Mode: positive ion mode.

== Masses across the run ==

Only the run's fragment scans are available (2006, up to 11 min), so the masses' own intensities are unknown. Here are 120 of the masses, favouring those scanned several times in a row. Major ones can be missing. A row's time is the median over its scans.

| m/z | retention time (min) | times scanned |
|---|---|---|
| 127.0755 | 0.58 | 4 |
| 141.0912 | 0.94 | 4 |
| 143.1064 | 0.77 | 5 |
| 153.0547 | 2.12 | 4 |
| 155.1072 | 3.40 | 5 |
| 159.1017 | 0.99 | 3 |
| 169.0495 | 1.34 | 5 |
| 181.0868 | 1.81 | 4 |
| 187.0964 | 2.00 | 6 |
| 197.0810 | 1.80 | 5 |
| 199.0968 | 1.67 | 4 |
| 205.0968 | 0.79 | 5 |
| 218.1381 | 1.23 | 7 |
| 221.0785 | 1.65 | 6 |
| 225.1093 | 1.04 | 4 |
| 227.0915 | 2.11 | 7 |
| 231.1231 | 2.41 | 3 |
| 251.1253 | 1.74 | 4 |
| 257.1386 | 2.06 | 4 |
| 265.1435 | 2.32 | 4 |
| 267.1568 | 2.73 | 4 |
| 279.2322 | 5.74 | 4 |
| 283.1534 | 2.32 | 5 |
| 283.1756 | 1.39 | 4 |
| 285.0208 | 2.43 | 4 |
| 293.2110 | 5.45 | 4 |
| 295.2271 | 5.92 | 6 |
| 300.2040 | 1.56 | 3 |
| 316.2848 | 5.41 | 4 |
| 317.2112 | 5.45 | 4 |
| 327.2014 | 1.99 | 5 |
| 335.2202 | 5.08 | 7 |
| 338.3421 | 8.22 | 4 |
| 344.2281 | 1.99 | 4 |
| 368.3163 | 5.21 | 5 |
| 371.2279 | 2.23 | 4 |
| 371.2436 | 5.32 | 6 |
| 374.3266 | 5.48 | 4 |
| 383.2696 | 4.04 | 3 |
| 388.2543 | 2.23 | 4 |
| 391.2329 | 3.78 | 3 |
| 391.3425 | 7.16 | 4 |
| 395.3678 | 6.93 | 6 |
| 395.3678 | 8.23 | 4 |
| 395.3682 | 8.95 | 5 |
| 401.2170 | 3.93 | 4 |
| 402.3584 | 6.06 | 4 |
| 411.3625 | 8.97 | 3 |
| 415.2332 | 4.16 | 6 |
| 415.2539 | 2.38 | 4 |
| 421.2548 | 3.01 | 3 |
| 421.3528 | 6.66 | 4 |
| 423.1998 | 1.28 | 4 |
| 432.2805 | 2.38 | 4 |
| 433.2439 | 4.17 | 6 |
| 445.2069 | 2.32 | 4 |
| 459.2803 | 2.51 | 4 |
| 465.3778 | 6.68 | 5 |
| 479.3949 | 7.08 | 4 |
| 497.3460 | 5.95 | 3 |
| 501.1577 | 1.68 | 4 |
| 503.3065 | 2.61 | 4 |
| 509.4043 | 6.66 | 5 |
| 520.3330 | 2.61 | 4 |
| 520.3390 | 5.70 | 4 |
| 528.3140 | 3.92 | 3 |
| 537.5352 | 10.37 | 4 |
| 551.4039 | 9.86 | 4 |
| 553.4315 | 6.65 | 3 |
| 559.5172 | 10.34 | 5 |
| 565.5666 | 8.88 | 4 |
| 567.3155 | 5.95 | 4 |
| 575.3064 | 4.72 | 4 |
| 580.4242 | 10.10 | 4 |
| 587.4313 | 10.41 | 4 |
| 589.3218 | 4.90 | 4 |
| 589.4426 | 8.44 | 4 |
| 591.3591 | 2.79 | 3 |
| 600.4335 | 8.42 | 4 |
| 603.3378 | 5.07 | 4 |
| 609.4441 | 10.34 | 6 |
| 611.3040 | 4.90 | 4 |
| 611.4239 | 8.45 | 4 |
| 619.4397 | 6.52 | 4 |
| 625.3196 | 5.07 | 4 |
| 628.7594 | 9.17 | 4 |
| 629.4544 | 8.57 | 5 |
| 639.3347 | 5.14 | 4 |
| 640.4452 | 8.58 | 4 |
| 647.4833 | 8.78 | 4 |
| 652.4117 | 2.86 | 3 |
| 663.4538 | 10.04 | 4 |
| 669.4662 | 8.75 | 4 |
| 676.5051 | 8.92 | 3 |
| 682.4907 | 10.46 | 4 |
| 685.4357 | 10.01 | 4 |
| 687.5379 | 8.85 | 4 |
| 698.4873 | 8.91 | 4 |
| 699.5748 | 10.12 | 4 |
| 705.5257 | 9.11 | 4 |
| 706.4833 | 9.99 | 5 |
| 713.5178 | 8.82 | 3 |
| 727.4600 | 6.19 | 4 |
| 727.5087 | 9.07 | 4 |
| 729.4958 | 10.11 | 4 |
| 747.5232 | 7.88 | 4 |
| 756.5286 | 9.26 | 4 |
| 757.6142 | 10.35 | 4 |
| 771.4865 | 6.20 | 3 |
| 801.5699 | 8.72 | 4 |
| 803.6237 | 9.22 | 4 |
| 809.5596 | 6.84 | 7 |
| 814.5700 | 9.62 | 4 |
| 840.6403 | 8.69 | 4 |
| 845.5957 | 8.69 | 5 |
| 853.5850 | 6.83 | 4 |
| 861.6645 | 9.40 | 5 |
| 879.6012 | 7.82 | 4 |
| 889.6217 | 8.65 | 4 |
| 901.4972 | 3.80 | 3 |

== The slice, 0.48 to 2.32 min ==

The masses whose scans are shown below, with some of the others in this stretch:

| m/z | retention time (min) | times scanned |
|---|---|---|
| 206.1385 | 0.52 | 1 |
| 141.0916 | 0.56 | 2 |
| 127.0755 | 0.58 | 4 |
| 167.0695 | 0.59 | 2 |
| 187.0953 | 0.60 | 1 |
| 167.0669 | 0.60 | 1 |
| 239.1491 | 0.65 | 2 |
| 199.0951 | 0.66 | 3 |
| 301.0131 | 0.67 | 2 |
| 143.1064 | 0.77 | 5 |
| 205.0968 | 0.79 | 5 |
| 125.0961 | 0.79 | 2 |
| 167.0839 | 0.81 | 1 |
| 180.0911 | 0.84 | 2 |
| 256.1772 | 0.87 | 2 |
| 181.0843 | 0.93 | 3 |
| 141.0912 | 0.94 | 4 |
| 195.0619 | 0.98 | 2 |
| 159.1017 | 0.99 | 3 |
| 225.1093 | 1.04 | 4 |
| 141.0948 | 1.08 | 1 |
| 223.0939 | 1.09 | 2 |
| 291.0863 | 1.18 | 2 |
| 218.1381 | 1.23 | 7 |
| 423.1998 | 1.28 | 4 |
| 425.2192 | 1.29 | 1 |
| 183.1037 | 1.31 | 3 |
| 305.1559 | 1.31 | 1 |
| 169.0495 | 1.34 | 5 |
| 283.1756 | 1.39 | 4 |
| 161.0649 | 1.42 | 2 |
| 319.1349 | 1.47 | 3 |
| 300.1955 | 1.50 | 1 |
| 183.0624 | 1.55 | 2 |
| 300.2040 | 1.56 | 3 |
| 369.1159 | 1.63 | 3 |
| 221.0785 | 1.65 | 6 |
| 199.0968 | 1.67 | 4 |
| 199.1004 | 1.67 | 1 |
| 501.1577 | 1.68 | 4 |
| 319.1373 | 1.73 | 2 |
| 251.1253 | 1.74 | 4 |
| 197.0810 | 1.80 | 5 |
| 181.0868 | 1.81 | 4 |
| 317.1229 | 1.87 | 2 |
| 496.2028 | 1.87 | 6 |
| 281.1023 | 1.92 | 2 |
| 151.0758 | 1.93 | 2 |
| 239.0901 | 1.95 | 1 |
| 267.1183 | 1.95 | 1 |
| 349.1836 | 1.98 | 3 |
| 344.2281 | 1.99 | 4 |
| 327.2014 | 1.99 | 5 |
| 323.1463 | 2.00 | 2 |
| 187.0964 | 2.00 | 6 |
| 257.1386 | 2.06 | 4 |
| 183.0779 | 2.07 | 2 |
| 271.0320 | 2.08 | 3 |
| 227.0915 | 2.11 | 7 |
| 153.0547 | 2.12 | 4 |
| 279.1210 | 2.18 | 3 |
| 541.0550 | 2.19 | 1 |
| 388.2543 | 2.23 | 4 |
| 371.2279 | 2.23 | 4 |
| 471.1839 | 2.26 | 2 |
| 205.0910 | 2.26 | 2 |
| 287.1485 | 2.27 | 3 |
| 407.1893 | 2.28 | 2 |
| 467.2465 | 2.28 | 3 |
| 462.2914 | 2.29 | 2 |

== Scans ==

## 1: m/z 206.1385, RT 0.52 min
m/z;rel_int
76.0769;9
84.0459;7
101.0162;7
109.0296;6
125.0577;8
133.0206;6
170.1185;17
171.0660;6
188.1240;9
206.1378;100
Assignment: Likely formula C9H19NO4 ([M+H]+, ion C9H20NO4+).

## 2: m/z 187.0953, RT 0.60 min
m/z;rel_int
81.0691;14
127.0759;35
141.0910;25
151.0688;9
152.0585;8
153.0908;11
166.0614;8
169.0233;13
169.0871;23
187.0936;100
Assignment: Neutral losses: H2O + NH3 to 152.0585, CH2O2 to 141.0910. Low-mass fragments fit 141.0910 C8H13O2+, 127.0759 C7H11O2+.

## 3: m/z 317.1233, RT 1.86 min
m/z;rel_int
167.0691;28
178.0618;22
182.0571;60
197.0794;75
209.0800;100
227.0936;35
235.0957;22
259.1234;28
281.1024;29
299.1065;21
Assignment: Composition C14H21O8+; not identified further.

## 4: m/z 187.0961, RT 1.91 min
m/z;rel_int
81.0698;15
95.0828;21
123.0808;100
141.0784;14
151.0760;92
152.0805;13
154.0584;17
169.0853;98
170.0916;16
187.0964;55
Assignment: Best ion formula, uncertain: C9H15O4+.
Annotated peaks:
  81.0698 = C6H9+
  123.0808 = C8H11O+ loss of CH2O2 + H2O
  151.0760 = C9H11O2+ loss of 2 H2O
  169.0853 = C9H13O3+ loss of H2O
  187.0964 = C9H15O4+ precursor

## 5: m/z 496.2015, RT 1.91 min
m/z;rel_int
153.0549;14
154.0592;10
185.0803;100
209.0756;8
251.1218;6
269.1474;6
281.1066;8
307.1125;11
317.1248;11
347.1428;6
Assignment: Tentatively COc1cc(OC2OC(COC3OCC(O)C(O)C3O)C(O)C(O)C2O)cc(OC)c1OC or a related isomer (C20H30O13, [M+NH4]+).
Annotated peaks:
  153.0549 = C8H9O3+
  185.0803 = C9H13O4+

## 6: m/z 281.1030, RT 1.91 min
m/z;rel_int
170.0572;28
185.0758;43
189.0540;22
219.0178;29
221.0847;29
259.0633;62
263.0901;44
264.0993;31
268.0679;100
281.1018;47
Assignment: Best ion formula, uncertain: C14H17O6+. This scan alone may not settle the call.

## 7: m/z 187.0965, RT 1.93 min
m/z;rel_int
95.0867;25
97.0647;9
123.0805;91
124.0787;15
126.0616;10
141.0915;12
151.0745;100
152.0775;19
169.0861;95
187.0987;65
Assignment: Neutral losses: H2O to 169.0861, 2 H2O to 151.0745, CH2O2 to 141.0915, CH2O2 + H2O to 123.0805. Low-mass fragments fit 141.0915 C8H13O2+, 123.0805 C8H11O+, 97.0647 C6H9O+.

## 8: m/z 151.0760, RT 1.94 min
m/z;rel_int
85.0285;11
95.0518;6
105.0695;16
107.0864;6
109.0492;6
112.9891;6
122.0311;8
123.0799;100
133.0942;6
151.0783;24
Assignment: Best ion formula, uncertain: C9H11O2+. This scan alone may not settle the call.
Ranked candidates for C9H10O2 [M+H]+:
  3-methyl-5,6-dihydro-4H-1-benzofuran-2-one, CC1=C2CCCC=C2OC1=O 0.10
  something else 0.90
Annotated peaks:
  85.0285 = C4H5O2+ loss of C5H6
  105.0695 = C8H9+ loss of CH2O2
  107.0864 = C8H11+ loss of CO2
  123.0799 = C8H11O+ loss of CO

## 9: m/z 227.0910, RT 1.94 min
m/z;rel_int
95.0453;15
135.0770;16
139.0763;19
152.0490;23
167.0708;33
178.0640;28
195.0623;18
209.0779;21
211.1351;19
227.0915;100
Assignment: Composition C11H15O5+; not identified further. This scan alone may not settle the call.

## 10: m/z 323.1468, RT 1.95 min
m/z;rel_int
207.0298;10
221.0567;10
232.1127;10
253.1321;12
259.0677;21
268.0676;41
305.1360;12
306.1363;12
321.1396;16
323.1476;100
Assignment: Best ion formula, uncertain: C15H24NaO6+.

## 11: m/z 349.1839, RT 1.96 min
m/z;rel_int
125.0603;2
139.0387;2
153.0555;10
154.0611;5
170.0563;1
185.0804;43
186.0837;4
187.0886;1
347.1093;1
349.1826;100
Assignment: Tentatively heptaethylene glycol, OCCOCCOCCOCCOCCOCCOCCO or a related isomer (C14H30O8, [M+Na]+). Another ion of the same compound would help confirm this.
Annotated peaks:
  139.0387 = C7H7O3+
  153.0555 = C8H9O3+
  185.0804 = C9H13O4+
  349.1826 = C14H30NaO8+ precursor

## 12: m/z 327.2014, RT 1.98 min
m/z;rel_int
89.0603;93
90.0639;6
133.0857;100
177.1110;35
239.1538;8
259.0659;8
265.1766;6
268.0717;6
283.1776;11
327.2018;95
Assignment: Comes out with scan 11, and the two masses fit one molecule, C14H30O8, as [M+Na]+ there and [M+H]+ here. Tentatively heptaethylene glycol, OCCOCCOCCOCCOCCOCCOCCO (C14H30O8, [M+H]+). Likely class: Organooxygen compounds. This scan alone may not settle the call.
Ranked candidates for C14H30O8 [M+H]+:
  heptaethylene glycol, OCCOCCOCCOCCOCCOCCOCCO 0.54
  something else 0.46
Annotated peaks:
  89.0603 = C4H9O2+
  133.0857 = C6H13O3+
  327.2018 = C14H31O8+ precursor

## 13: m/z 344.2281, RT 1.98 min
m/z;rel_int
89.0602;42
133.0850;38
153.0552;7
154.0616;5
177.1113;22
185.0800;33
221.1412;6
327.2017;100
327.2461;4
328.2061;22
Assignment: Appears at about the same time as scan 11, and the two masses fit one molecule, C14H30O8, as [M+Na]+ there and [M+NH4]+ here. Tentatively heptaethylene glycol, OCCOCCOCCOCCOCCOCCOCCO (C14H30O8, [M+NH4]+). This scan alone may not settle the call.
Ranked candidates for C14H30O8 [M+NH4]+:
  heptaethylene glycol, OCCOCCOCCOCCOCCOCCOCCO 0.54
  something else 0.46
Annotated peaks:
  89.0602 = C4H9O2+
  153.0552 = C8H9O3+
  327.2017 = C14H31O8+ loss of NH3

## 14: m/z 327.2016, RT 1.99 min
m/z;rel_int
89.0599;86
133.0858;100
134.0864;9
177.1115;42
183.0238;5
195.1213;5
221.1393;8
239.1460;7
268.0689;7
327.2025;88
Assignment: Elutes with scan 11, and together they fit one molecule, C14H30O8, as [M+Na]+ there and [M+H]+ here. Tentatively heptaethylene glycol, OCCOCCOCCOCCOCCOCCOCCO (C14H30O8, [M+H]+). This scan alone may not settle the call.
Ranked candidates for C14H30O8 [M+H]+:
  heptaethylene glycol, OCCOCCOCCOCCOCCOCCOCCO 0.54
  something else 0.46
Annotated peaks:
  89.0599 = C4H9O2+
  133.0858 = C6H13O3+
  177.1115 = C8H17O4+
  221.1393 = C10H21O5+
  327.2025 = C14H31O8+ precursor

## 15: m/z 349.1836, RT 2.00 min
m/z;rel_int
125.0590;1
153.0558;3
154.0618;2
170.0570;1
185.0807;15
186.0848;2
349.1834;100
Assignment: Tentatively heptaethylene glycol, OCCOCCOCCOCCOCCOCCOCCO (C14H30O8, [M+Na]+). Another ion of the same compound would help confirm this.
Annotated peaks:
  125.0590 = C7H9O2+
  153.0558 = C8H9O3+
  154.0618 = C8H10O3+•
  185.0807 = C9H13O4+
  349.1834 = C14H30NaO8+ precursor

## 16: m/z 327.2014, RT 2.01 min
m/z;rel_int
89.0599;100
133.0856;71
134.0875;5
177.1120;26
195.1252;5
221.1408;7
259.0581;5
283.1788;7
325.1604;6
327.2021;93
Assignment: Elutes with scan 11, and the two masses fit one molecule, C14H30O8, as [M+Na]+ there and [M+H]+ here. Tentatively heptaethylene glycol, OCCOCCOCCOCCOCCOCCOCCO (C14H30O8, [M+H]+). Likely class: Organooxygen compounds. This scan alone may not settle the call.
Ranked candidates for C14H30O8 [M+H]+:
  heptaethylene glycol, OCCOCCOCCOCCOCCOCCOCCO 0.54
  something else 0.46
Annotated peaks:
  89.0599 = C4H9O2+
  133.0856 = C6H13O3+
  177.1120 = C8H17O4+
  327.2021 = C14H31O8+ precursor

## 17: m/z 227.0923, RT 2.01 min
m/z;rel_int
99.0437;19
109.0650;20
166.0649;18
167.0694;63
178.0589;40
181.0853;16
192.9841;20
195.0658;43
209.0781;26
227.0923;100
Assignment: Composition C11H15O5+; not identified further. This scan alone may not settle the call.

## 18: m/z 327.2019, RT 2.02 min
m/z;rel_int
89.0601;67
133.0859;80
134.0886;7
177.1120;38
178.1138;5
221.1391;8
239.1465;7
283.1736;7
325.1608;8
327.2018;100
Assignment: Comes out with scan 11, and the two masses fit one molecule, C14H30O8, as [M+Na]+ there and [M+H]+ here. Tentatively heptaethylene glycol, OCCOCCOCCOCCOCCOCCOCCO (C14H30O8, [M+H]+). This scan alone may not settle the call.
Ranked candidates for C14H30O8 [M+H]+:
  heptaethylene glycol, OCCOCCOCCOCCOCCOCCOCCO 0.54
  something else 0.46
Annotated peaks:
  89.0601 = C4H9O2+
  133.0859 = C6H13O3+
  177.1120 = C8H17O4+
  221.1391 = C10H21O5+
  327.2018 = C14H31O8+ precursor

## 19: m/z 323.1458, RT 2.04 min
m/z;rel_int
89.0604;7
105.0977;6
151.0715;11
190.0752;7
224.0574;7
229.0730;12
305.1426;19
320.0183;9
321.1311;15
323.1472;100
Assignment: No confident match or formula.

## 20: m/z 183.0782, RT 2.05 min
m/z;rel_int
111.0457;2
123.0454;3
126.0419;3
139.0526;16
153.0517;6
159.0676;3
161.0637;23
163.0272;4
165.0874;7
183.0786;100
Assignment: Best ion formula, uncertain: C6H16O4P+.

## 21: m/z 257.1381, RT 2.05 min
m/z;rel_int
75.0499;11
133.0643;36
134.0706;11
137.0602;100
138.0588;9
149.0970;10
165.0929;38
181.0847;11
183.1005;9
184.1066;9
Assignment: Best ion formula, uncertain: C13H21O5+.
Annotated peaks:
  133.0643 = C9H9O+
  137.0602 = C8H9O2+
  149.0970 = C10H13O+

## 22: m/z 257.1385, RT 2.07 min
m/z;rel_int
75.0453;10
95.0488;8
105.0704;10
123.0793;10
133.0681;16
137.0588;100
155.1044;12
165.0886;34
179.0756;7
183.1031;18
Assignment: Likely formula C13H20O5 ([M+H]+, ion C13H21O5+).

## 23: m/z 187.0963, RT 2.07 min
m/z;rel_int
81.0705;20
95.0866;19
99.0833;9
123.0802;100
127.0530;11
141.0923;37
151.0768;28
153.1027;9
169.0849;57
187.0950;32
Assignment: Likely formula C9H14O4 ([M+H]+, ion C9H15O4+). This scan alone may not settle the call.
Annotated peaks:
  81.0705 = C6H9+
  95.0866 = C7H11+ loss of C2H4O4
  123.0802 = C8H11O+ loss of CH2O2 + H2O
  187.0950 = C9H15O4+ precursor

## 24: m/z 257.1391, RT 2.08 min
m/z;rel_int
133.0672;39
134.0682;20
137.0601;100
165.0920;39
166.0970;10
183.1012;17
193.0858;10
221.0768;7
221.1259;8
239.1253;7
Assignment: Best ion formula, uncertain: C13H21O5+. This scan alone may not settle the call.
Ranked candidates for C13H20O5 [M+H]+:
  2-[4-(3-Hydroxypropyl)-2-methoxyphenoxy]-1,3-propanediol, COc1cc(CCCO)ccc1OC(CO)CO 0.11
  something else 0.89
Annotated peaks:
  137.0601 = C8H9O2+
  165.0920 = C10H13O2+ loss of C3H8O3
  183.1012 = C10H15O3+ loss of C3H6O2
  193.0858 = C11H13O3+

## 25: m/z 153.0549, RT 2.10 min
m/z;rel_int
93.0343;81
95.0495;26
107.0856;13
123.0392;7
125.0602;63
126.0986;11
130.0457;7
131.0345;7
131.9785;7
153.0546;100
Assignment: Likely formula C8H8O3 ([M+H]+, ion C8H9O3+). This scan alone may not settle the call.
Ranked candidates for C8H8O3 [M+H]+:
  Vanillin, COc1cc(C=O)ccc1O 0.09
  4-methoxy-3-methyl-5-methylidenecyclopent-3-ene-1,2-dione, C=C1C(=O)C(=O)C(C)=C1OC 0.06
  5-ethylcyclohex-5-ene-1,2,4-trione, CCC1=CC(=O)C(=O)CC1=O 0.04
  something else 0.81
Annotated peaks:
  93.0343 = C6H5O+ loss of C2H4O2
  95.0495 = C6H7O+ loss of C2H2O2
  125.0602 = C7H9O2+ loss of CO
  153.0546 = C8H9O3+ precursor

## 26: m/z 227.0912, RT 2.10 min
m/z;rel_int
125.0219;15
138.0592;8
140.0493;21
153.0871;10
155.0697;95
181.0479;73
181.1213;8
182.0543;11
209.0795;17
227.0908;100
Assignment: Likely formula C11H14O5 ([M+H]+, ion C11H15O5+).

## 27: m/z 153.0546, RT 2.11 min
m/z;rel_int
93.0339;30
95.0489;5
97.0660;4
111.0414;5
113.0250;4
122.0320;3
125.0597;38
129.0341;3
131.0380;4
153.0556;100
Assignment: Composition C8H9O3+; not identified further. This scan alone may not settle the call.
Annotated peaks:
  93.0339 = C6H5O+ loss of C2H4O2
  95.0489 = C6H7O+ loss of C2H2O2
  125.0597 = C7H9O2+ loss of CO
  153.0556 = C8H9O3+ precursor

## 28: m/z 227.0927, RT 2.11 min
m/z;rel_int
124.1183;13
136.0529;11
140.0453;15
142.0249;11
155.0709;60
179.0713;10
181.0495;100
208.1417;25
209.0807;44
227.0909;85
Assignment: Low-mass fragments fit 155.0709 C8H11O3+.

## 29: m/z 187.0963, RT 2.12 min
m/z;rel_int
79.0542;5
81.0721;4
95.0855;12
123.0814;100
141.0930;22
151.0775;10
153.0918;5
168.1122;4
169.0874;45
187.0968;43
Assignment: Likely formula C9H14O4 ([M+H]+, ion C9H15O4+). This scan alone may not settle the call.
Annotated peaks:
  79.0542 = C6H7+
  95.0855 = C7H11+ loss of C2H4O4
  123.0814 = C8H11O+ loss of CH2O2 + H2O
  187.0968 = C9H15O4+ precursor

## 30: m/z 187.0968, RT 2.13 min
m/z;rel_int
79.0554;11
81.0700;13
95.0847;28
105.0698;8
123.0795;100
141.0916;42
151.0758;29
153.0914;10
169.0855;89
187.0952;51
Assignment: Neutral losses: H2O to 169.0855, 2 H2O to 151.0758, CH2O2 to 141.0916. Low-mass fragments fit 153.0914 C9H13O2+, 141.0916 C8H13O2+, 81.0700 C6H9+.

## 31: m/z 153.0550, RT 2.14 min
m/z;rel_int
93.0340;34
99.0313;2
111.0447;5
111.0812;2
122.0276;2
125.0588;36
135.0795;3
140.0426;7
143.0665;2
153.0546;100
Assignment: Composition C8H9O3+; not identified further. This scan alone may not settle the call.

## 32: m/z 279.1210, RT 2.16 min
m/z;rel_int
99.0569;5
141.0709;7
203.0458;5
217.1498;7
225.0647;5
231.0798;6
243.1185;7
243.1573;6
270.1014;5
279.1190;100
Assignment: Best ion formula, uncertain: C13H20NaO5+. Another ion of the same compound would help confirm this.

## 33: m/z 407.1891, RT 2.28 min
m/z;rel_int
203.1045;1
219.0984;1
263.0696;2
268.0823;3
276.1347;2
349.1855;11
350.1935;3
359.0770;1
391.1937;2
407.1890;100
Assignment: Best ion formula, uncertain: C16H32NaO10+.

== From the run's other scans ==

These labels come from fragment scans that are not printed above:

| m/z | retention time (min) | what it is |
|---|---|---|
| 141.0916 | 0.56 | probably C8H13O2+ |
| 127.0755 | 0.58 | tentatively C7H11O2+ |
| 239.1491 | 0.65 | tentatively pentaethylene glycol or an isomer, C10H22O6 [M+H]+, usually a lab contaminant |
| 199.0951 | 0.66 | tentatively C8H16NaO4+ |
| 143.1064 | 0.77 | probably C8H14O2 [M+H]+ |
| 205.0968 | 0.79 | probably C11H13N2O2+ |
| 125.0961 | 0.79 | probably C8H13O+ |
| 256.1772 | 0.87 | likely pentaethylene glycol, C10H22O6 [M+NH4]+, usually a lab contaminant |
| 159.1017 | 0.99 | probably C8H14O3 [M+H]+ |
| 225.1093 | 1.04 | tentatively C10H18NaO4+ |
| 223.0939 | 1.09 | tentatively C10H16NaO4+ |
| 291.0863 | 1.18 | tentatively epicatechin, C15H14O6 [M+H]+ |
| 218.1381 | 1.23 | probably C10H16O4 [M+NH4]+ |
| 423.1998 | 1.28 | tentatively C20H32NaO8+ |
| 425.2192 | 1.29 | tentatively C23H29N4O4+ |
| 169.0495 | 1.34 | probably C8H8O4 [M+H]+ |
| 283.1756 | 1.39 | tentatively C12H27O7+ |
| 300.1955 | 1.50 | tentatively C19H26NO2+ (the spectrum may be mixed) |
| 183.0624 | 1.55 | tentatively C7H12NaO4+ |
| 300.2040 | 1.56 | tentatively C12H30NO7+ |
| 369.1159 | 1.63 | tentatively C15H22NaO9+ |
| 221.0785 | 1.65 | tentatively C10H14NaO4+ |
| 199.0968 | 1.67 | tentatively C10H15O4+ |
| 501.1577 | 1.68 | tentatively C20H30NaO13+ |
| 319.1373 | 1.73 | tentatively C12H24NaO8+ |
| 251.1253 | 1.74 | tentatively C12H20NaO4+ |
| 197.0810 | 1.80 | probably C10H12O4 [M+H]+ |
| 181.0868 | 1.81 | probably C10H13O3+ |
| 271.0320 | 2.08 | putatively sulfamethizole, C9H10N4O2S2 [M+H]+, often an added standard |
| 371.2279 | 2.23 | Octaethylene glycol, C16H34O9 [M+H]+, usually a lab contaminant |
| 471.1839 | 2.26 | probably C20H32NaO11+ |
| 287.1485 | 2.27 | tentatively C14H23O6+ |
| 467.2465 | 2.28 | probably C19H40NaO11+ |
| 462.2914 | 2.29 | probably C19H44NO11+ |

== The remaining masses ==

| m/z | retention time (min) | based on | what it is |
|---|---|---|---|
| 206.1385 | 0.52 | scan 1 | probably C9H19NO4 [M+H]+ |
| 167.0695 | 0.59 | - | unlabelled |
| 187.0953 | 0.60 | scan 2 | unlabelled |
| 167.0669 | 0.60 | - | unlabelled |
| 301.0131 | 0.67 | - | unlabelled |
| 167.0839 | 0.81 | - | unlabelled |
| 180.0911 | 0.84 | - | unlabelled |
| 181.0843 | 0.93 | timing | probably [M+Na]+ of the molecule that gives 159.1017 (C8H14O3) |
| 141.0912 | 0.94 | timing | probably [M+H-H2O]+ of the molecule that gives 159.1017 (C8H14O3) |
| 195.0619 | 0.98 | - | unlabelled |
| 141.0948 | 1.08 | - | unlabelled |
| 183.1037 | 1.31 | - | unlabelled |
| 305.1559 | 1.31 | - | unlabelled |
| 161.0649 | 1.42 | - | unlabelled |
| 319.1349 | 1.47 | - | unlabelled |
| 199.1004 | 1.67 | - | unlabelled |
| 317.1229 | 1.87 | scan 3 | probably C14H21O8+ |
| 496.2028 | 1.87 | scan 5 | tentatively COc1cc(OC2OC(COC3OCC(O)C(O)C3O)C(O)C(O)C2O)cc(OC)c1OC or an isomer, C20H30O13 [M+NH4]+ |
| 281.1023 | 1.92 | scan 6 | tentatively C14H17O6+ |
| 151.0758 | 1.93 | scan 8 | tentatively C9H11O2+ |
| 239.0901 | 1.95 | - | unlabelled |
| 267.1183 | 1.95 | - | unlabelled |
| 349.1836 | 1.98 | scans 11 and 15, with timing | probably [M+Na]+ of the molecule that gives 327.2014 (tentatively heptaethylene glycol), usually a lab contaminant |
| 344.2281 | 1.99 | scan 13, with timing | probably [M+NH4]+ of the molecule that gives 327.2014 (tentatively heptaethylene glycol), usually a lab contaminant |
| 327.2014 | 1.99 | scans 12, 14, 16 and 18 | tentatively heptaethylene glycol, C14H30O8 [M+H]+, usually a lab contaminant |
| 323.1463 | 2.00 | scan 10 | tentatively C15H24NaO6+ |
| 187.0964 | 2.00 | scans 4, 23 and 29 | probably C9H14O4 [M+H]+ |
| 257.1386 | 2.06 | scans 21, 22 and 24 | probably C13H20O5 [M+H]+ |
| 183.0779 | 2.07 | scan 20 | tentatively C6H16O4P+ |
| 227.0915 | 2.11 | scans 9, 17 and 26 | probably C11H14O5 [M+H]+ |
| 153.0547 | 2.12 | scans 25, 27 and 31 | probably C8H8O3 [M+H]+ |
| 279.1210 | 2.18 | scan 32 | tentatively C13H20NaO5+ |
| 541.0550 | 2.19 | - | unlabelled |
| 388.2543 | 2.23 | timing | probably [M+NH4]+ of the molecule that gives 371.2279 (Octaethylene glycol), usually a lab contaminant |
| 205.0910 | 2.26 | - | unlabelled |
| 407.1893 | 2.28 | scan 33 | tentatively C16H32NaO10+ |

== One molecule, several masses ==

- At 0.99 min, 3 masses probably come from one molecule, C8H14O3: 159.1017 [M+H]+, 181.0843 [M+Na]+ and 141.0912 [M+H-H2O]+.
- At 1.99 min, 3 masses probably come from one molecule, tentatively heptaethylene glycol (C14H30O8), usually a lab contaminant: 327.2014 [M+H]+, 349.1836 [M+Na]+ and 344.2281 [M+NH4]+.
- At 2.23 min, 2 masses probably come from one molecule, Octaethylene glycol (C16H34O9), usually a lab contaminant: 371.2279 [M+H]+ and 388.2543 [M+NH4]+.